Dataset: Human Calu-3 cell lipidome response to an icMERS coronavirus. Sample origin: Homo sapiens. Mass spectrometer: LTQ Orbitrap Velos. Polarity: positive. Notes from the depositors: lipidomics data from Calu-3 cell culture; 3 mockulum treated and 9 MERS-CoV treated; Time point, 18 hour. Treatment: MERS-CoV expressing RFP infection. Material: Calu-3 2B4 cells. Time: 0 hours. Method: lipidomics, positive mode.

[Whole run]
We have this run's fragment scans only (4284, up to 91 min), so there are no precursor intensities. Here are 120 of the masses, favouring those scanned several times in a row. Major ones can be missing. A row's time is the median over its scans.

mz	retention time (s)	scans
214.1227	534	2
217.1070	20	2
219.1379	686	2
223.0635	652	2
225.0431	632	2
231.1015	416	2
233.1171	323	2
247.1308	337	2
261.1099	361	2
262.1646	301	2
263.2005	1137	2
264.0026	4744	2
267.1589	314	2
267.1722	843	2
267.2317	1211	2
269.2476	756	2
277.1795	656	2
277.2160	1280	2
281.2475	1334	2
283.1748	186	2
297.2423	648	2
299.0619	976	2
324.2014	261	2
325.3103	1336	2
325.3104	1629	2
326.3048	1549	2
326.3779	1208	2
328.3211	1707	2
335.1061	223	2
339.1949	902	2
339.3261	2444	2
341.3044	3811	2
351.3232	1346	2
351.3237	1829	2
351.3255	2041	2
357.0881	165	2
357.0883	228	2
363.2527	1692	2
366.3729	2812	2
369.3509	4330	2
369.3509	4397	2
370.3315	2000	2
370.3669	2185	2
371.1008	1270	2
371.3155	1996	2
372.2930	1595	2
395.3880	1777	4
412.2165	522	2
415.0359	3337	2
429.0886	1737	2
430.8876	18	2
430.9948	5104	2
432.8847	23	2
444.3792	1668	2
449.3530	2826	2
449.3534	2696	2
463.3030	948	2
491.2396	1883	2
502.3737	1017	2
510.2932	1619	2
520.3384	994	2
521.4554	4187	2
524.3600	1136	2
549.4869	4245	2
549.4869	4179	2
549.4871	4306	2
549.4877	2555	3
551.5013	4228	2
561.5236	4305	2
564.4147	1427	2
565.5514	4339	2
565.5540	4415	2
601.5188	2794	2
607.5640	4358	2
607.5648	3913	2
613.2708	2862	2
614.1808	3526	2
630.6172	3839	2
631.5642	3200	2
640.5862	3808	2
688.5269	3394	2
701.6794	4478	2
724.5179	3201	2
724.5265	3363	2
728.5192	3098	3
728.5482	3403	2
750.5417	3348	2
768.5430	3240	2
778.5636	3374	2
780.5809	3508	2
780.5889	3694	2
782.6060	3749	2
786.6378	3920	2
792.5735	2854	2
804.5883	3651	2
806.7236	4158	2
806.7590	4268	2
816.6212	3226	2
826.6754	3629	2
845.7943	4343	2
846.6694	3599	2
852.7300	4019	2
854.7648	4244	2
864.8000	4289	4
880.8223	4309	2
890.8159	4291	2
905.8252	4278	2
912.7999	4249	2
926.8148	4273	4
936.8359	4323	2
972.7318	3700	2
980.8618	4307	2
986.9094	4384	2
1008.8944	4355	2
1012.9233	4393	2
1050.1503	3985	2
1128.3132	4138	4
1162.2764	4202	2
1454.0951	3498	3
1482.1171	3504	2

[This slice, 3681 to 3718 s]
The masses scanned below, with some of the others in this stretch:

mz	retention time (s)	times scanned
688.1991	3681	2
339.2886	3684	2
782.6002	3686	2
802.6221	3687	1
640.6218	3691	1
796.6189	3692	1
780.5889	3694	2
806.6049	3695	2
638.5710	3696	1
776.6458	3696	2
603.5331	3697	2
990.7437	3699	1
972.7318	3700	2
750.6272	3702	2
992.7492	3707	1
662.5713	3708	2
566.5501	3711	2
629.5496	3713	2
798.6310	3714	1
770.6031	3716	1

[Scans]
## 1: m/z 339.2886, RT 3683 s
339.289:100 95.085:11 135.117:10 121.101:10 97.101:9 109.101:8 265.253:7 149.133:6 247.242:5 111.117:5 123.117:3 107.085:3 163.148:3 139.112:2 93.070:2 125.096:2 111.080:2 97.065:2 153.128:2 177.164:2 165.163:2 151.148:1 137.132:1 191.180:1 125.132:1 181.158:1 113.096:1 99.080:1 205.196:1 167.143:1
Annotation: C21H39O3+; most likely C21H40O4 as [M+H-H2O]+. No structure assigned.
Peaks:
- 339.289 precursor
- 265.253 C18H33O+
- 247.242 C18H31+
- 205.196 C15H25+
- 191.180 C14H23+
- 181.158 C12H21O+
- 177.164 C13H21+
- 167.143 C11H19O+
- 165.163 C12H21+
- 163.148 C12H19+
- 153.128 C10H17O+
- 151.148 C11H19+
- 149.133 C11H17+
- 139.112 C9H15O+
- 137.132 C10H17+
- 135.117 C10H15+
- 125.132 C9H17+
- 125.096 C8H13O+
- 123.117 C9H15+
- 121.101 C9H13+
- 113.096 C7H13O+
- 111.117 C8H15+
- 111.080 C7H11O+
- 109.101 C8H13+
- 107.085 C8H11+
- 99.080 C6H11O+
- 97.101 C7H13+
- 97.065 C6H9O+
- 95.085 C7H11+
- 93.070 C7H9+

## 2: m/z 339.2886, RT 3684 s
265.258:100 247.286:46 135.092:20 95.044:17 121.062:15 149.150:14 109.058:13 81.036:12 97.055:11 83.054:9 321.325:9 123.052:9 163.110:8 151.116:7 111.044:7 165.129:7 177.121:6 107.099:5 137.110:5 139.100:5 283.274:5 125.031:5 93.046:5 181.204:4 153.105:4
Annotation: Tentative composition C21H39O3+. This scan alone may not settle the call. Some main peaks are unassigned, so the spectrum may be mixed.

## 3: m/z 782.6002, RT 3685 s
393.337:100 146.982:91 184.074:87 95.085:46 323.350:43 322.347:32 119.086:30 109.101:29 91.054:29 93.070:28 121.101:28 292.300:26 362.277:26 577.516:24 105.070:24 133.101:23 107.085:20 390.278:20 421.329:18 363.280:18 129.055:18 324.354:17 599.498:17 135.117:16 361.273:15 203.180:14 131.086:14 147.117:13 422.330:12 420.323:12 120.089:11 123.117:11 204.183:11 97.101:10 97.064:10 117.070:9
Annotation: By mass alone: 147.117 C11H15+, 135.117 C10H15+, 133.101 C10H13+, 131.086 C10H11+, 129.055 C6H9O3+, 123.117 C9H15+, 121.101 C9H13+, 119.086 C9H11+, 117.070 C9H9+, 109.101 C8H13+, 107.085 C8H11+, 105.070 C8H9+, 97.101 C7H13+, 95.085 C7H11+, 93.070 C7H9+, 91.054 C7H7+.

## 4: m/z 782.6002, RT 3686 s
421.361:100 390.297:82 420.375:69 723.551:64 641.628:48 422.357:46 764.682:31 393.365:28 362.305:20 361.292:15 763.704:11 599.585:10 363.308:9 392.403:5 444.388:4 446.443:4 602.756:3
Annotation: Tentative composition C45H83NO7P+. What was isolated is the M+2 isotope of that ion.

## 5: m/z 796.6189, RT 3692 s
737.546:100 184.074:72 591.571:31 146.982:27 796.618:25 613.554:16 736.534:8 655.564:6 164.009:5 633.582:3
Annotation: Tentative composition C44H88NNaO7P+. Class: Glycerophospholipids.
Peaks:
- 796.618 precursor
- 737.546 C41H79NaO7P+
- 591.571 C39H75O3+
- 164.009 C2H8NNaO4P+
- 146.982 C2H5NaO4P+

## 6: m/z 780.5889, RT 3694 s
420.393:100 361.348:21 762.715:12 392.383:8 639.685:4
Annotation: The ion is C45H83NO7P+. This scan alone may not settle the call.

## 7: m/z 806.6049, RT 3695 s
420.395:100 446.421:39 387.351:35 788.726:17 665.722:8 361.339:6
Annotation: The ion is C47H85NO7P+. Class: Glycerophospholipids. This scan alone may not settle the call.
Peaks:
- 446.421 C26H56NO4+

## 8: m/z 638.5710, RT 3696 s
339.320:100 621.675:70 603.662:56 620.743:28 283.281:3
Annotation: Tentative composition C39H76NO5+. Some main peaks are unassigned, so the spectrum may be mixed.

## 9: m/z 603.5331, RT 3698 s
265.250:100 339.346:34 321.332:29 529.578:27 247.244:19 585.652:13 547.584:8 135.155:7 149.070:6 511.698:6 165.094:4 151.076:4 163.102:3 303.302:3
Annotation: Tentative composition C39H71O4+.

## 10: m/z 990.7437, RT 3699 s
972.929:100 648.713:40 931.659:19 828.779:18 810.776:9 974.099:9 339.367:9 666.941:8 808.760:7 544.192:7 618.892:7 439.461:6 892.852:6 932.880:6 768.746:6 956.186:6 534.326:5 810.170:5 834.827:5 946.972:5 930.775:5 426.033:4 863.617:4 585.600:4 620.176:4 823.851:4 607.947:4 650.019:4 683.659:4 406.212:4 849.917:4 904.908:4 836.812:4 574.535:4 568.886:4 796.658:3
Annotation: Tentative composition C54H104NO14+. Another ion of the same compound would help confirm this.

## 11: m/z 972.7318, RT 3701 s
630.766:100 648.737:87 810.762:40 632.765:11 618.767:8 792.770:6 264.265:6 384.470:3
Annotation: The ion is C54H102NO13+. This scan alone may not settle the call.

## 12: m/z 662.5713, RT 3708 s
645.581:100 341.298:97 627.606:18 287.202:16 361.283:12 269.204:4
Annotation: Tentative composition C41H76NO5+. Some main peaks are unassigned, so the spectrum may be mixed.

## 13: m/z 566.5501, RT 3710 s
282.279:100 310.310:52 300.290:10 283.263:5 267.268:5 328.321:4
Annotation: C36H72NO3+; most likely C36H71NO3 as [M+H]+. No structure assigned. Class: Fatty Acyls.
Peaks:
- 310.310 C20H40NO+
- 300.290 C18H38NO2+
- 283.263 C18H35O2+
- 282.279 C18H36NO+
- 267.268 C18H35O+
Structure candidates for C36H71NO3 [M+H]+, most likely first:
- N-hexadecanoyl-N-(2-hydroxyethyl)octadecanamide, CCCCCCCCCCCCCCCCCC(=O)N(CCO)C(=O)CCCCCCCCCCCCCCC: 6%
- CCCCCCCCCCCCCCCCCC(=O)NCCOC(=O)CCCCCCCCCCCCCCC (in silico): 3%
- CCCCCCCCCCCCCCCCCC(=O)OCCNC(=O)CCCCCCCCCCCCCCC (in silico): 3%
- other: 88%

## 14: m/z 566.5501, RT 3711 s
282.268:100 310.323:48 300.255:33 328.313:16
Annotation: The ion is C36H72NO3+. This scan alone may not settle the call. Some main peaks are unassigned, so the spectrum may be mixed.

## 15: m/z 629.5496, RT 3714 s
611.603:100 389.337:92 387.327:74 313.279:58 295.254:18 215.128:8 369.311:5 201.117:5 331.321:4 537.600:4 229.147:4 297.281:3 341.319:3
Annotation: Tentative composition C41H73O4+. Some main peaks are unassigned, so the spectrum may be mixed.

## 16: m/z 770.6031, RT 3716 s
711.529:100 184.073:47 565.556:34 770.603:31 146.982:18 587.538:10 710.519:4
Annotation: Tentative composition C42H86NNaO7P+. Class: Glycerophospholipids.
Peaks:
- 770.603 precursor
- 711.529 C39H77NaO7P+
- 565.556 C37H73O3+
- 146.982 C2H5NaO4P+

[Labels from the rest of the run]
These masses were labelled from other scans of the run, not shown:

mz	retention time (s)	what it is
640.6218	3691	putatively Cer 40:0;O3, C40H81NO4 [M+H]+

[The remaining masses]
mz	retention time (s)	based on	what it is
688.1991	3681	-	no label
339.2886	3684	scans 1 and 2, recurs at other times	probably C21H40O4 [M+H-H2O]+ (perhaps background, or a peak's tail)
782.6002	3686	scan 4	perhaps an isotope peak of C45H83NO7P+
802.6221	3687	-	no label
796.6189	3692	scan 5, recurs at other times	tentatively C44H88NNaO7P+ (perhaps background, or a peak's tail)
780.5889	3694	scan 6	probably C45H83NO7P+
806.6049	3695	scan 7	probably C47H85NO7P+
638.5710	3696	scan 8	tentatively C39H76NO5+ (the spectrum may be mixed)
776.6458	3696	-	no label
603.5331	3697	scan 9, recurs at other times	tentatively C39H71O4+ (perhaps background, or a peak's tail)
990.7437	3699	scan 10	tentatively C54H104NO14+
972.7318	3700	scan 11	probably C54H102NO13+
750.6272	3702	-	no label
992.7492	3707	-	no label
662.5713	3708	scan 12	tentatively C41H76NO5+ (the spectrum may be mixed)
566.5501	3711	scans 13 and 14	probably C36H71NO3 [M+H]+
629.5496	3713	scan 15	tentatively C41H73O4+ (the spectrum may be mixed)
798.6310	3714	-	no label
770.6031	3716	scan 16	tentatively C42H86NNaO7P+